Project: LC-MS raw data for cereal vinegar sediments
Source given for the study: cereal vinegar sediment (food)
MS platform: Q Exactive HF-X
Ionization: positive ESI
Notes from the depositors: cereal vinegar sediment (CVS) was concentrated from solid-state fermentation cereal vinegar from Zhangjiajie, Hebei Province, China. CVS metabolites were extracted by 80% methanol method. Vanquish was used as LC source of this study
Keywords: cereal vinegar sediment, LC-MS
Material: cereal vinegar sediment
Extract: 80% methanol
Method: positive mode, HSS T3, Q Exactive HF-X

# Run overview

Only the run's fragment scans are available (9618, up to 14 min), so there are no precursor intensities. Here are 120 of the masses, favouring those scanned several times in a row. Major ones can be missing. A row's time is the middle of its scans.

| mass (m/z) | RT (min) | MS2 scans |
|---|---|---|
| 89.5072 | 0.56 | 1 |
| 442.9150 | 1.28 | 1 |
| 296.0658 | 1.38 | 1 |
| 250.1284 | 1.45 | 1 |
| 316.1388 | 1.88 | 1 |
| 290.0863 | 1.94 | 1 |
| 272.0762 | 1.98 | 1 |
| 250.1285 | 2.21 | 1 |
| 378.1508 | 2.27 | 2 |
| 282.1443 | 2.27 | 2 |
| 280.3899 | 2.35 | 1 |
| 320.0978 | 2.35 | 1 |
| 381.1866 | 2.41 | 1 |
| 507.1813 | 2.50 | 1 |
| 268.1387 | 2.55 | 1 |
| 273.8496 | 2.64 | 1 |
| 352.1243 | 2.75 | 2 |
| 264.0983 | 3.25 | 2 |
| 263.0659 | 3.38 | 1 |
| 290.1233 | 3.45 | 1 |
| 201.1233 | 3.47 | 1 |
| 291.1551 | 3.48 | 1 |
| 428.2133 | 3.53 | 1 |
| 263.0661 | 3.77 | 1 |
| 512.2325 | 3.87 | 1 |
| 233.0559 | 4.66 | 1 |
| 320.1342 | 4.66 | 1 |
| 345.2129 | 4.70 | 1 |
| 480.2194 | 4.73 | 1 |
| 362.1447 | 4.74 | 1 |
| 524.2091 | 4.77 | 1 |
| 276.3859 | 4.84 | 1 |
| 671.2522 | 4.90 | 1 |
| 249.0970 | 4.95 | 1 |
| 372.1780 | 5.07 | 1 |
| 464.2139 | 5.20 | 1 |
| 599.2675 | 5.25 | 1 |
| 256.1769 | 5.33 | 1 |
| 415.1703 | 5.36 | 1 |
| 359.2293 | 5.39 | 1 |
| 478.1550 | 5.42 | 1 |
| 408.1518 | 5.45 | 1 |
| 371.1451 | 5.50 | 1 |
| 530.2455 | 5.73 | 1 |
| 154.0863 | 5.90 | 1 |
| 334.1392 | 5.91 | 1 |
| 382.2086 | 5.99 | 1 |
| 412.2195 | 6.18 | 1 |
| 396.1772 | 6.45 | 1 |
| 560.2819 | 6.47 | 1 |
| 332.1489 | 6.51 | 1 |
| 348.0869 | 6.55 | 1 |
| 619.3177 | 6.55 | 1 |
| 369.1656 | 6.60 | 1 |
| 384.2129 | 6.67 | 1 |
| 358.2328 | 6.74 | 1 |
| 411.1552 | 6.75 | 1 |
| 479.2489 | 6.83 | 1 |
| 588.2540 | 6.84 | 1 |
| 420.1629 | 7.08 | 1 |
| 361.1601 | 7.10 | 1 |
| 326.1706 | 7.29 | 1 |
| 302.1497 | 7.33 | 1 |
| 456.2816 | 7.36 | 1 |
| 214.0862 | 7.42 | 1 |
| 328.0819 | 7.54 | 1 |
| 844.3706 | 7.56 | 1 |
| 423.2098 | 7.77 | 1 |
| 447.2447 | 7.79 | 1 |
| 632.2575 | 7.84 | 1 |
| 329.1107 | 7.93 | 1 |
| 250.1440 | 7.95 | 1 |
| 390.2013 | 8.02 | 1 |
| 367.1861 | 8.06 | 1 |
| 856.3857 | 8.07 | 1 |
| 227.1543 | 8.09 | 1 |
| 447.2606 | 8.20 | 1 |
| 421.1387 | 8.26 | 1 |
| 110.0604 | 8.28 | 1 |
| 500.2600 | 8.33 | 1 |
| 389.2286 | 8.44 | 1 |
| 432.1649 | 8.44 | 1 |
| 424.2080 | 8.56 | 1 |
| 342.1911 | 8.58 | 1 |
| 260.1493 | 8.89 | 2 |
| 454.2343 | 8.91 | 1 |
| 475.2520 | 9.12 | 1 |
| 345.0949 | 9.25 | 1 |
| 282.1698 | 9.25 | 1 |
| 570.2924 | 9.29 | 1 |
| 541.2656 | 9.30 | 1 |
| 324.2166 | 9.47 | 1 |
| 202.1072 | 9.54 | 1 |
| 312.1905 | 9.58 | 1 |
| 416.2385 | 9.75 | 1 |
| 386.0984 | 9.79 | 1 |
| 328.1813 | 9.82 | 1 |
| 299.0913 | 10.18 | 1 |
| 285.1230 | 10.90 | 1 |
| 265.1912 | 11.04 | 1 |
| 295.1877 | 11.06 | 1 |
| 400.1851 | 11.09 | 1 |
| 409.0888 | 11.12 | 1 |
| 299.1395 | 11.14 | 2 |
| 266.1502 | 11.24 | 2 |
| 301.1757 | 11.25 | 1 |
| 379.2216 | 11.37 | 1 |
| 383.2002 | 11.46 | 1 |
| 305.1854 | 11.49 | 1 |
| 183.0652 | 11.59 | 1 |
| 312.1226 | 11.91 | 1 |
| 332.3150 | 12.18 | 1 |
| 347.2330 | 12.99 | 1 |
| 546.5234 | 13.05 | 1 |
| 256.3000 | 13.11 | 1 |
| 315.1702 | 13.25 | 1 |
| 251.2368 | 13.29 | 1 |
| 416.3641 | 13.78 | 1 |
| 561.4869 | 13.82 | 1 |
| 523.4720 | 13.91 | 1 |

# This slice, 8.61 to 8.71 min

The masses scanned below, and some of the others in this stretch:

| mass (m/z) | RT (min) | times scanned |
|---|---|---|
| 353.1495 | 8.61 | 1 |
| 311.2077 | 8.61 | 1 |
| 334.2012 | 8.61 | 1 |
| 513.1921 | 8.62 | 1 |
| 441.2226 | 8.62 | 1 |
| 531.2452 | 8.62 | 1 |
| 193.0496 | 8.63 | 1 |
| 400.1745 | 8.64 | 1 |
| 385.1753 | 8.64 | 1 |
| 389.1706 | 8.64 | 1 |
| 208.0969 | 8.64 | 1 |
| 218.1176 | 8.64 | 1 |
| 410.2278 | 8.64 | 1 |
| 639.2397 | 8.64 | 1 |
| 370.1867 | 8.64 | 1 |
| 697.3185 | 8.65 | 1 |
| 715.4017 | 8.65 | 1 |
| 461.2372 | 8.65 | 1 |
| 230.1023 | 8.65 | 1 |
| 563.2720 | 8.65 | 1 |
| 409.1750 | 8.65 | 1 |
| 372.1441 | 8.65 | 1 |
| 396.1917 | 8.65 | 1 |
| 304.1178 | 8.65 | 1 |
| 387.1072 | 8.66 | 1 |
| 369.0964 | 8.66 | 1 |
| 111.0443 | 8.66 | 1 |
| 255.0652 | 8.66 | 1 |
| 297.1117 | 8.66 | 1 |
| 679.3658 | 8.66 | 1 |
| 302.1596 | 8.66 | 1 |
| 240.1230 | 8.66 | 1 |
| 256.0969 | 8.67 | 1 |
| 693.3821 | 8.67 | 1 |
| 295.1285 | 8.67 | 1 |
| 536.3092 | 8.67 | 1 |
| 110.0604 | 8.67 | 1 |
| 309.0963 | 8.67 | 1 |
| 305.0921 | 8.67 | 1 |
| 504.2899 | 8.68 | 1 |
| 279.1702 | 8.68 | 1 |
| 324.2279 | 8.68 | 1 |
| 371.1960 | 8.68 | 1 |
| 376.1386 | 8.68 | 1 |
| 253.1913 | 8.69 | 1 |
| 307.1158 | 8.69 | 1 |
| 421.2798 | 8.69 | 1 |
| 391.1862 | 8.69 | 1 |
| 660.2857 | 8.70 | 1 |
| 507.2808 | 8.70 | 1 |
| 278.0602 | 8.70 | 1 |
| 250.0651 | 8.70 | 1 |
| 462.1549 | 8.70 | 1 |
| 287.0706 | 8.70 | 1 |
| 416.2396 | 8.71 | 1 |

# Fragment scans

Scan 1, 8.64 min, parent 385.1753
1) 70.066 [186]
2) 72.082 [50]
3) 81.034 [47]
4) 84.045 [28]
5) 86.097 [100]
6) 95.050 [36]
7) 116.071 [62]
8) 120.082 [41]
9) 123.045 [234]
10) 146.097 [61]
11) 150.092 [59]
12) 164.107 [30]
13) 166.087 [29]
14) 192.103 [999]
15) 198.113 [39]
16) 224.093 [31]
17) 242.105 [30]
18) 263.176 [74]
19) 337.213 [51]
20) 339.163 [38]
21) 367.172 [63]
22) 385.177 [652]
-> Likely formula C21H24N2O5 ([M+H]+, ion C21H25N2O5+). Likely class: Carboxylic acids and derivatives.
Assigned peaks: 385.177: C21H25N2O5+ precursor; 192.103: C11H14NO2+ (loss of C10H11NO3); 150.092: C9H12NO+; 146.097: C10H12N+; 123.045: C7H7O2+; 120.082: C8H10N+; 116.071: C5H10NO2+; 86.097: C5H12N+; 81.034: C5H5O+; 72.082: C4H10N+; 70.066: C4H8N+

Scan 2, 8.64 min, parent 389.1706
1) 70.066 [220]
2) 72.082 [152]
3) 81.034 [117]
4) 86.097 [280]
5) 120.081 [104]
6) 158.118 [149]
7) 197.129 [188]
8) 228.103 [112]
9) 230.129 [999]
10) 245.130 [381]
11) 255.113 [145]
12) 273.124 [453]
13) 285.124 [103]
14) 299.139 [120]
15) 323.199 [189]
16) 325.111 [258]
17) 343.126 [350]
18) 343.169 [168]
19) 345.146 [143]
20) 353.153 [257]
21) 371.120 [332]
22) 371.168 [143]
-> Fragments with one fitting formula: 158.118 C8H16NO2+, 120.081 C8H10N+, 86.097 C5H12N+, 81.034 C5H5O+, 72.082 C4H10N+, 70.066 C4H8N+. No confident formula. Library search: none.

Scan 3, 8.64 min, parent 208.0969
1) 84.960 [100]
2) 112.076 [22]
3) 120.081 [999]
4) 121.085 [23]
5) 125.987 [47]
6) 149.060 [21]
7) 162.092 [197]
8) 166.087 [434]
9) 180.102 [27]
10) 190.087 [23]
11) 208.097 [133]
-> C11H13NO3, seen as [M+H]+. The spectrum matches N-acetylphenylalanine, C(Cc1ccccc1)(NC(C)=O)C(=O)O (MSI level 2). Belongs to Organic acids and derivatives > Carboxylic acids and derivatives.
Assigned peaks: 208.097: C11H14NO3+ precursor; 166.087: C9H12NO2+ (loss of C2H2O); 162.092: C10H12NO+ (loss of CH2O2); 149.060: C9H9O2+ (loss of C2H5NO); 120.081: C8H10N+ phenylalanine immonium

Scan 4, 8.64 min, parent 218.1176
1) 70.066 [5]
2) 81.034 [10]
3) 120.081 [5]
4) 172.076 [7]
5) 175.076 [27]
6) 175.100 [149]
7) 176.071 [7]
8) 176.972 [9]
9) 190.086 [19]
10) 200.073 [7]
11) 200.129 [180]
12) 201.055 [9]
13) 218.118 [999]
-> The ion is C13H16NO2+.
Assigned peaks: 218.118: C13H16NO2+ precursor; 190.086: C11H12NO2+ (loss of C2H4); 175.100: C11H13NO+•; 175.076: C11H11O2+ (loss of C2H5N); 81.034: C5H5O+ (loss of C8H11NO)

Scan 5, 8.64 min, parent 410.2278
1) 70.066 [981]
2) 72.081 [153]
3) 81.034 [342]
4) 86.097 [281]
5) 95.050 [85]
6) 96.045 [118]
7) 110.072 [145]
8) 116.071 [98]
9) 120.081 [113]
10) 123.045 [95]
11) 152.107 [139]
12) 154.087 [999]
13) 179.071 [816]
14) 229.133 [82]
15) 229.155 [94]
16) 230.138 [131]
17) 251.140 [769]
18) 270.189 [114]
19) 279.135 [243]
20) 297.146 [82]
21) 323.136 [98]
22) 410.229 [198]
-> Likely formula C20H31N3O6 ([M+H]+, ion C20H32N3O6+).
Assigned peaks: 410.229: C20H32N3O6+ precursor; 297.146: C14H21N2O5+ (loss of C6H11NO); 279.135: C14H19N2O4+ (loss of C6H13NO2); 251.140: C13H19N2O3+ (loss of C7H13NO3); 179.071: C10H11O3+; 154.087: C8H12NO2+; 152.107: C9H14NO+; 123.045: C7H7O2+; 120.081: C8H10N+; 116.071: C5H10NO2+; 110.072: C5H8N3+; 96.045: C5H6NO+; 95.050: C6H7O+; 86.097: C5H12N+; 81.034: C5H5O+; 72.081: C4H10N+; 70.066: C4H8N+

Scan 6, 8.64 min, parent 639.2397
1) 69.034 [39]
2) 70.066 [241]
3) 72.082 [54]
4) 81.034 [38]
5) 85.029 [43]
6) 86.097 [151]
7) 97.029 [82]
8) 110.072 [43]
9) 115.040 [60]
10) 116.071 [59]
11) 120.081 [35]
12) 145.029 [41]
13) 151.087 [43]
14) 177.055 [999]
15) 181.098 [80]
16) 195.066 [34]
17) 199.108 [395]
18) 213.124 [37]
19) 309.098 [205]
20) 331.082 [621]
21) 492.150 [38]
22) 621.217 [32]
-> Candidate ion formulas, none certain: C29H39N2O14+ 0.55. If C29H39N2O14+: fragments: 331.082 C17H15O7+, 309.098 C15H17O7+, 199.108 C9H15N2O3+, 181.098 C9H13N2O2+, 177.055 C10H9O3+, 151.087 C8H11N2O+, 145.029 C9H5O2+, 116.071 C5H10NO2+, 115.040 C5H7O3+, 97.029 C5H5O2+, 86.097 C5H12N+, 85.029 C4H5O2+, 72.082 C4H10N+, 70.066 C4H8N+. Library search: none.

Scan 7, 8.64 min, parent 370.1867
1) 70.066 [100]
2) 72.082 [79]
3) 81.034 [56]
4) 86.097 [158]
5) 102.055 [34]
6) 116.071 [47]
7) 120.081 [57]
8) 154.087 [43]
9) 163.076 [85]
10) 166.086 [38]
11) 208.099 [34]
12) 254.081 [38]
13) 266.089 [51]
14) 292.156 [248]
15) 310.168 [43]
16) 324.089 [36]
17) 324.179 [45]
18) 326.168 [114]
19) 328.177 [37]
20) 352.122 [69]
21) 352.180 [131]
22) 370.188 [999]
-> The ion is C18H28NO7+.
Assigned peaks: 370.188: C18H28NO7+ precursor; 328.177: C16H26NO6+ (loss of C2H2O); 292.156: C16H22NO4+ (loss of C2H6O3); 208.099: C11H14NO3+ (loss of C7H14O4); 166.086: C9H12NO2+; 163.076: C10H11O2+; 154.087: C8H12NO2+; 120.081: C8H10N+; 116.071: C5H10NO2+; 102.055: C4H8NO2+; 86.097: C5H12N+; 81.034: C5H5O+; 72.082: C4H10N+; 70.066: C4H8N+

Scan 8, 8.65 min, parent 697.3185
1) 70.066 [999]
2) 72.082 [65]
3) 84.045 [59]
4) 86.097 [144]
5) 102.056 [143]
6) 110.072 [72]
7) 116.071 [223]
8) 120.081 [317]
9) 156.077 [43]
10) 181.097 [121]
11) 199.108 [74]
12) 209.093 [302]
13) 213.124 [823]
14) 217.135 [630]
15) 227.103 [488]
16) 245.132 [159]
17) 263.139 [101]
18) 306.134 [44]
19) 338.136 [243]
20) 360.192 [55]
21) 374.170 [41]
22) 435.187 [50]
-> Fragments with one fitting formula: 120.081 C8H10N+, 116.071 C5H10NO2+, 110.072 C5H8N3+, 102.056 C4H8NO2+, 86.097 C5H12N+, 84.045 C4H6NO+, 72.082 C4H10N+, 70.066 C4H8N+. No confident formula. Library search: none.

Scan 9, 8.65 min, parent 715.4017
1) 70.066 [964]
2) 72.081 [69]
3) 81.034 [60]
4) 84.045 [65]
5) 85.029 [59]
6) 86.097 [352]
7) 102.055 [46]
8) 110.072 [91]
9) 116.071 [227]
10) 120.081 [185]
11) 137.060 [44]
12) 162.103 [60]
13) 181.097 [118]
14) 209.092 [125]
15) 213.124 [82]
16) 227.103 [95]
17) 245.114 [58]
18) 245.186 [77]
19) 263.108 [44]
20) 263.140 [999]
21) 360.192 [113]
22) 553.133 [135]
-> Fragments with one fitting formula: 162.103 C9H12N3+, 120.081 C8H10N+, 116.071 C5H10NO2+, 110.072 C5H8N3+, 86.097 C5H12N+, 85.029 C4H5O2+, 84.045 C4H6NO+, 81.034 C5H5O+, 72.081 C4H10N+, 70.066 C4H8N+. No confident formula. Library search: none.

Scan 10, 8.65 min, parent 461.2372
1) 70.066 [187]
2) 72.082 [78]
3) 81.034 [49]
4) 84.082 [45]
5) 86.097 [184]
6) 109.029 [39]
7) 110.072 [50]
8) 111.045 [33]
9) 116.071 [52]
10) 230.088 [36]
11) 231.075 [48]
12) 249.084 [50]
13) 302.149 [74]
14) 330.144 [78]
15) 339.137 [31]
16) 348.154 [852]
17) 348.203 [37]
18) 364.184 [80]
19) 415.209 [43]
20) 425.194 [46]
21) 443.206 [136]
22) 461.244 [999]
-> Fragments with one fitting formula: 116.071 C5H10NO2+, 110.072 C5H8N3+, 86.097 C5H12N+, 84.082 C5H10N+, 81.034 C5H5O+, 72.082 C4H10N+, 70.066 C4H8N+. No confident formula. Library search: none.

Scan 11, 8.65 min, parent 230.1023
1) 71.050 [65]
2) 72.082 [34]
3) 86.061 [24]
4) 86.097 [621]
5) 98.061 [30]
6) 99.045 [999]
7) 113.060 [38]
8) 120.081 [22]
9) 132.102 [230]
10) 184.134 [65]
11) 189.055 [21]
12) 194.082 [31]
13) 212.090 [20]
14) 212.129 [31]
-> Likely formula C10H15NO5 ([M+H]+, ion C10H16NO5+).
Assigned peaks: 132.102: C6H14NO2+ (loss of C4H2O3); 99.045: C5H7O2+ (loss of C5H9NO3); 86.097: C5H12N+ (loss of C5H4O5); 71.050: C4H7O+ (loss of C6H9NO4)

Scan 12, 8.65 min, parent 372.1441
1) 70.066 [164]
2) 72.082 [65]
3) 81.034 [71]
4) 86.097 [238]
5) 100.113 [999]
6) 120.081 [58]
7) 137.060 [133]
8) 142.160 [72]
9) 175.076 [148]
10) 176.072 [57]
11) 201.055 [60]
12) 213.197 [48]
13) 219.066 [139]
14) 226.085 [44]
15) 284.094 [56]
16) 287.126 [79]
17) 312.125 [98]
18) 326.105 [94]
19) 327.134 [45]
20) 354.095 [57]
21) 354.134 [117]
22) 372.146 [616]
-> Likely formula C20H21NO6 ([M+H]+, ion C20H22NO6+).
Assigned peaks: 372.146: C20H22NO6+ precursor; 326.105: C18H16NO5+ (loss of C2H6O); 312.125: C18H18NO4+ (loss of C2H4O2); 284.094: C16H14NO4+ (loss of C4H8O2); 219.066: C12H11O4+ (loss of C8H11NO2); 201.055: C12H9O3+ (loss of C8H13NO3); 176.072: C10H10NO2+ (loss of C10H12O4); 175.076: C11H11O2+ (loss of C9H11NO4); 137.060: C8H9O2+; 120.081: C8H10N+; 100.113: C6H14N+; 86.097: C5H12N+; 81.034: C5H5O+; 72.082: C4H10N+; 70.066: C4H8N+

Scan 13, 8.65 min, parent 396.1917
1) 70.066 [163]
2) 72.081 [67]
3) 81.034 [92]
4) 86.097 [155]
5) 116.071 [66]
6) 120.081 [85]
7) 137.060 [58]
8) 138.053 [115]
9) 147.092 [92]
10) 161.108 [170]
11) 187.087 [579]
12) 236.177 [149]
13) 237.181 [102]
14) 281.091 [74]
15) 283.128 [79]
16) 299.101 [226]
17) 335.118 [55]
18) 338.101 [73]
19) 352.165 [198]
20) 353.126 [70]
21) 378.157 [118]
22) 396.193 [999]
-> Tentative composition C22H26N3O4+. This ion alone may not settle the call.
Assigned peaks: 396.193: C22H26N3O4+ precursor; 187.087: C11H11N2O+; 161.108: C10H13N2+; 147.092: C9H11N2+; 137.060: C8H9O2+; 120.081: C8H10N+; 116.071: C5H10NO2+; 86.097: C5H12N+; 81.034: C5H5O+; 72.081: C4H10N+; 70.066: C4H8N+

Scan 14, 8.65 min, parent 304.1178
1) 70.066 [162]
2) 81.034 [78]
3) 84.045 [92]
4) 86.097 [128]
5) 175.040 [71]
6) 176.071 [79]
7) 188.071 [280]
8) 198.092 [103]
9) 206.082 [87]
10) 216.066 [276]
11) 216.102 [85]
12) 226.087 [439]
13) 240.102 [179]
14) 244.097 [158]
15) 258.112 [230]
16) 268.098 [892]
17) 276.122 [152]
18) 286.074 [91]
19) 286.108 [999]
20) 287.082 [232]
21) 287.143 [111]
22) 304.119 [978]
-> Likely formula C16H17NO5 ([M+H]+, ion C16H18NO5+).
Assigned peaks: 304.119: C16H18NO5+ precursor; 286.108: C16H16NO4+ (loss of H2O); 268.098: C16H14NO3+ (loss of 2 H2O); 244.097: C14H14NO3+ (loss of C2H4O2); 240.102: C15H14NO2+ (loss of CH2O2 + H2O); 226.087: C14H12NO2+ (loss of C2H6O3); 216.066: C12H10NO3+ (loss of C4H8O2); 206.082: C11H12NO3+ (loss of C5H6O2); 198.092: C13H12NO+ (loss of C3H6O4); 188.071: C11H10NO2+ (loss of C5H8O3); 176.071: C10H10NO2+ (loss of C6H8O3); 175.040: C10H7O3+ (loss of C6H11NO2); 86.097: C5H12N+; 84.045: C4H6NO+; 81.034: C5H5O+; 70.066: C4H8N+

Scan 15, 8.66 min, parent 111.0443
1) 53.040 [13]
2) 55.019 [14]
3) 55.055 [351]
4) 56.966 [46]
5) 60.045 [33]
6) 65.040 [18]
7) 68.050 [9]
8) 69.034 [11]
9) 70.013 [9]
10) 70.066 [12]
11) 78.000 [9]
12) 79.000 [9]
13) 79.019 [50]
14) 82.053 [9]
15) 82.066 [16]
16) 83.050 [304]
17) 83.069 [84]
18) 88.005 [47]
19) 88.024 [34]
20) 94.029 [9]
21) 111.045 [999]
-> The ion is C6H7O2+. May be an in-source fragment.
Assigned peaks: 111.045: C6H7O2+ precursor; 83.050: C5H7O+ (loss of CO); 79.019: C5H3O+ (loss of CH4O); 65.040: C5H5+ (loss of CH2O2); 55.055: C4H7+ (loss of C2O2)

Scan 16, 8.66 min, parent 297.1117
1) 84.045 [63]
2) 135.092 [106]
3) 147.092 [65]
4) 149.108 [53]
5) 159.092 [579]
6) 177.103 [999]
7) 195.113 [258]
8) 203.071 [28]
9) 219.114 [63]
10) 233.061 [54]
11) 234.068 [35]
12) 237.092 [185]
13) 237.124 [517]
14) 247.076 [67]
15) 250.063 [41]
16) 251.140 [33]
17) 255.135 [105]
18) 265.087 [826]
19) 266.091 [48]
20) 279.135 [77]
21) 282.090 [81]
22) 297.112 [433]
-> Losses from the precursor: CH4O to 265.087, C2H4O2 to 237.092. Fragments with one fitting formula: 159.092 C10H11N2+, 149.108 C9H13N2+, 147.092 C9H11N2+, 135.092 C8H11N2+, 84.045 C4H6NO+. No confident formula. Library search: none.

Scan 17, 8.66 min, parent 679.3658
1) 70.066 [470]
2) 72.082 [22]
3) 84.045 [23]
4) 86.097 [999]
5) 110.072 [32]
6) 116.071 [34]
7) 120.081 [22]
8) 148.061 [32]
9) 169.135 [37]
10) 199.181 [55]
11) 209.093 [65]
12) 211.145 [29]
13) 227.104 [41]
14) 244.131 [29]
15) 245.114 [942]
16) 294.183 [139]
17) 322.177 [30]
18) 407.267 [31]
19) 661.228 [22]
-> Likely formula C32H50N6O10 ([M+H]+, ion C32H51N6O10+). Likely class: Polypeptides.
Assigned peaks: 294.183: C15H24N3O3+; 245.114: C10H17N2O5+; 227.104: C10H15N2O4+; 209.093: C10H13N2O3+; 199.181: C11H23N2O+; 86.097: C5H12N+; 70.066: C4H8N+

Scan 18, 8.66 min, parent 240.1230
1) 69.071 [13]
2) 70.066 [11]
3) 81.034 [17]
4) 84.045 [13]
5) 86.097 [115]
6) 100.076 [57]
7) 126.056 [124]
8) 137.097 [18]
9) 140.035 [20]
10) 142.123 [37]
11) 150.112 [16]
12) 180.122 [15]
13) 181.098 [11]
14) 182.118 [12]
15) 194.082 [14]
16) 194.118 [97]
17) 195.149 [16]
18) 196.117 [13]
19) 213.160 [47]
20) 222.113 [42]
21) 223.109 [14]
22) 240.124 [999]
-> Likely formula C12H17NO4 ([M+H]+, ion C12H18NO4+). Likely class: Carboxylic acids and derivatives.
Assigned peaks: 240.124: C12H18NO4+ precursor; 222.113: C12H16NO3+ (loss of H2O); 194.118: C11H16NO2+ (loss of CH2O2); 194.082: C10H12NO3+ (loss of C2H6O); 182.118: C10H16NO2+ (loss of C2H2O2); 142.123: C8H16NO+ (loss of C4H2O3); 140.035: C6H6NO3+ (loss of C6H12O); 137.097: C9H13O+ (loss of C3H5NO3); 126.056: C6H8NO2+ (loss of C6H10O2); 100.076: C5H10NO+ (loss of C7H8O3); 86.097: C5H12N+ (loss of C7H6O4); 84.045: C4H6NO+ (loss of C8H12O3); 81.034: C5H5O+ (loss of C7H13NO3); 70.066: C4H8N+ (loss of C8H10O4); 69.071: C5H9+ (loss of C7H9NO4)

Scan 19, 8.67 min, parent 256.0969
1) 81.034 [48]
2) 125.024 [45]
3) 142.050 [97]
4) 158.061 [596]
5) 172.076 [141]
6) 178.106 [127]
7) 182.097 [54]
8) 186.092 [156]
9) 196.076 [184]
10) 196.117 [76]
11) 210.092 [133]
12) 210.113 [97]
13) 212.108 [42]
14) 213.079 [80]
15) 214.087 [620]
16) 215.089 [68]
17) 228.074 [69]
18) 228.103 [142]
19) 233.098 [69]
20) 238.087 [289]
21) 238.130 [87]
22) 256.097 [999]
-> The ion is C15H14NO3+.
Assigned peaks: 256.097: C15H14NO3+ precursor; 238.087: C15H12NO2+ (loss of H2O); 228.103: C14H14NO2+ (loss of CO); 214.087: C13H12NO2+ (loss of C2H2O); 213.079: C13H11NO2+•; 212.108: C14H14NO+ (loss of CO2); 210.092: C14H12NO+ (loss of CH2O2); 196.076: C13H10NO+ (loss of C2H4O2); 186.092: C12H12NO+ (loss of C3H2O2); 182.097: C13H12N+ (loss of C2H2O3); 172.076: C11H10NO+ (loss of C4H4O2); 158.061: C10H8NO+ (loss of C5H6O2); 142.050: C6H8NO3+ (loss of C9H6); 125.024: C6H5O3+ (loss of C9H9N); 81.034: C5H5O+ (loss of C10H9NO2)

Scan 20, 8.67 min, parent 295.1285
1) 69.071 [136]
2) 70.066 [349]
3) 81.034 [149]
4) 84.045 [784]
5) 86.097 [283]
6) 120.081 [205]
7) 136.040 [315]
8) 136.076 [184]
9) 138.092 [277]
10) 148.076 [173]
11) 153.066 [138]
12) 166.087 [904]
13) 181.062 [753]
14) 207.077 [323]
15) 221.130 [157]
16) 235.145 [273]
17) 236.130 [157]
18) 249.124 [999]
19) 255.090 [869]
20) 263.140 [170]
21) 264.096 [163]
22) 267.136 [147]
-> Losses from the precursor: CO to 267.136, CH2O2 to 249.124, C2H2O3 to 221.130, C5H7NO3 to 166.087. Fragments with one fitting formula: 153.066 C7H9N2O2+, 138.092 C8H12NO+, 136.076 C8H10NO+, 120.081 C8H10N+, 86.097 C5H12N+, 84.045 C4H6NO+, 81.034 C5H5O+, 70.066 C4H8N+, 69.071 C5H9+. No confident formula. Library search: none.

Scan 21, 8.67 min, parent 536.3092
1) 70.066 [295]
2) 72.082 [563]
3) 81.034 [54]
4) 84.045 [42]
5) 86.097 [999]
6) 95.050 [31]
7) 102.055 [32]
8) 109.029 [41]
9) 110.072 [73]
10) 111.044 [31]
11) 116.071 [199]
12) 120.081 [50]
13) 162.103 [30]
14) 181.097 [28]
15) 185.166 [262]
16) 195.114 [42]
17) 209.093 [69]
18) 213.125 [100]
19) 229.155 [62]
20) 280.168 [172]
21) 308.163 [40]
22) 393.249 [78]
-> Tentative composition C26H42N5O7+. This spectrum alone may not be enough to confirm it.
Assigned peaks: 308.163: C15H22N3O4+; 280.168: C16H24O4+•; 229.155: C11H21N2O3+; 213.125: C10H17N2O3+; 209.093: C10H13N2O3+; 195.114: C10H15N2O2+; 185.166: C10H21N2O+; 120.081: C8H10N+; 116.071: C5H10NO2+; 110.072: C5H8N3+; 109.029: C6H5O2+; 86.097: C5H12N+; 84.045: C4H6NO+; 81.034: C5H5O+; 72.082: C4H10N+; 70.066: C4H8N+
Ranked candidates for C26H41N5O7 [M+H]+: CCC(C)C(N)C(=O)NC(CCC(=O)O)C(=O)NC(CCCCN)C(=O)NC(Cc1ccccc1)C(=O)O (in silico) 0.12; not listed 0.88

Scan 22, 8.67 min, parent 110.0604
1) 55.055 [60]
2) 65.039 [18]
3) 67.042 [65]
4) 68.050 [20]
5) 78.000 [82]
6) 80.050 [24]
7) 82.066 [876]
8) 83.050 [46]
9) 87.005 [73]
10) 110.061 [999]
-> The ion is C6H8NO+. May be an in-source fragment.
Assigned peaks: 110.061: C6H8NO+ precursor; 83.050: C5H7O+ (loss of HCN); 82.066: C5H8N+ (loss of CO); 55.055: C4H7+ (loss of C2HNO)

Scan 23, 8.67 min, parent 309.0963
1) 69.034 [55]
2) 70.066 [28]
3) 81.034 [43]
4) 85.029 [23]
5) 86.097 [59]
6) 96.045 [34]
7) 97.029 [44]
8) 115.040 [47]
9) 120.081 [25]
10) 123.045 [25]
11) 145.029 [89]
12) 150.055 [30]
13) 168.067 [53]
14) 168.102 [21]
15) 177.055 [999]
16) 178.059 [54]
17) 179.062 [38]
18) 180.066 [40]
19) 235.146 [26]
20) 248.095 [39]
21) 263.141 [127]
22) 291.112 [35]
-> The ion is C15H17O7+.
Assigned peaks: 177.055: C10H9O3+ (loss of C5H8O4); 145.029: C9H5O2+ (loss of C6H12O5); 115.040: C5H7O3+ (loss of C10H10O4); 97.029: C5H5O2+; 81.034: C5H5O+; 69.034: C4H5O+

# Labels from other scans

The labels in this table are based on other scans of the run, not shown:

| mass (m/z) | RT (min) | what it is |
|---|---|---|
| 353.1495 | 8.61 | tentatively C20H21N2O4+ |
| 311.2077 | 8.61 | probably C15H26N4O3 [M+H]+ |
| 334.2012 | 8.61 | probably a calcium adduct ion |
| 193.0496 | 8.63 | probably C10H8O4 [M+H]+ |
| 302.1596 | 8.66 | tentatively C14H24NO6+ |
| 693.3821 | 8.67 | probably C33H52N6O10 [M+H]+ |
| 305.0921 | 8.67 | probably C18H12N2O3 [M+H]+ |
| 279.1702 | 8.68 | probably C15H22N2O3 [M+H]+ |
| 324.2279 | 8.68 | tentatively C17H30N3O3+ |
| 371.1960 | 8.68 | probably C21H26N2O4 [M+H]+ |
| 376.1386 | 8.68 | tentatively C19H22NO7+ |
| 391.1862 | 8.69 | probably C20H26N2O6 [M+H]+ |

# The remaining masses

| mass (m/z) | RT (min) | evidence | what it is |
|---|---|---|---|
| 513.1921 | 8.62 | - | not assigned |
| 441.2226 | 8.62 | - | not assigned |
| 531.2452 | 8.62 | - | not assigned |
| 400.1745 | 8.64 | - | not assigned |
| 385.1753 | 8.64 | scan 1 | probably C21H24N2O5 [M+H]+ |
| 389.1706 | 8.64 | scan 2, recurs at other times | not assigned (perhaps background, or a peak's tail) |
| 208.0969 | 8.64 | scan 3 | putatively N-acetylphenylalanine, C11H13NO3 [M+H]+ |
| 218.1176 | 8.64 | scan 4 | C13H16NO2+ |
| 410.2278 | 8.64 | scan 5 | probably C20H31N3O6 [M+H]+ |
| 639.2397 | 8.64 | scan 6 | not assigned |
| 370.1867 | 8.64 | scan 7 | C18H28NO7+ |
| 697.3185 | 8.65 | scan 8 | not assigned |
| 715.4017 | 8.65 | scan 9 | not assigned |
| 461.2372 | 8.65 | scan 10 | not assigned |
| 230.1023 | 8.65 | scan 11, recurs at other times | probably C10H15NO5 [M+H]+ (perhaps background, or a peak's tail) |
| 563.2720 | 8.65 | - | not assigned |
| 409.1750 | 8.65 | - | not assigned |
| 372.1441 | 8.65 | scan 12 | probably C20H21NO6 [M+H]+ |
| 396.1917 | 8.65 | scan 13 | tentatively C22H26N3O4+ |
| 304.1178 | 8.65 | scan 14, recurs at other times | probably C16H17NO5 [M+H]+ (perhaps background, or a peak's tail) |
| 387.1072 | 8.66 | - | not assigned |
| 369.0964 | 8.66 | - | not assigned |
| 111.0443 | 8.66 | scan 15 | probably C6H7O2+ |
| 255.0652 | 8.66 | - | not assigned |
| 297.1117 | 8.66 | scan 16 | not assigned |
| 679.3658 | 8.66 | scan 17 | probably C32H50N6O10 [M+H]+ |
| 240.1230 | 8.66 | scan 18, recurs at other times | probably C12H17NO4 [M+H]+ (perhaps background, or a peak's tail) |
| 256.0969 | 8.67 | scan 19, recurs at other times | C15H14NO3+ (perhaps background, or a peak's tail) |
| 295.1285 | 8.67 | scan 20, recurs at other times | not assigned (perhaps background, or a peak's tail) |
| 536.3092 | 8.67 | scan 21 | tentatively C26H42N5O7+ |
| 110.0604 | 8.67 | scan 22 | probably C6H8NO+ |
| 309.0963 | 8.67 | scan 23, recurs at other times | C15H17O7+ (perhaps background, or a peak's tail) |
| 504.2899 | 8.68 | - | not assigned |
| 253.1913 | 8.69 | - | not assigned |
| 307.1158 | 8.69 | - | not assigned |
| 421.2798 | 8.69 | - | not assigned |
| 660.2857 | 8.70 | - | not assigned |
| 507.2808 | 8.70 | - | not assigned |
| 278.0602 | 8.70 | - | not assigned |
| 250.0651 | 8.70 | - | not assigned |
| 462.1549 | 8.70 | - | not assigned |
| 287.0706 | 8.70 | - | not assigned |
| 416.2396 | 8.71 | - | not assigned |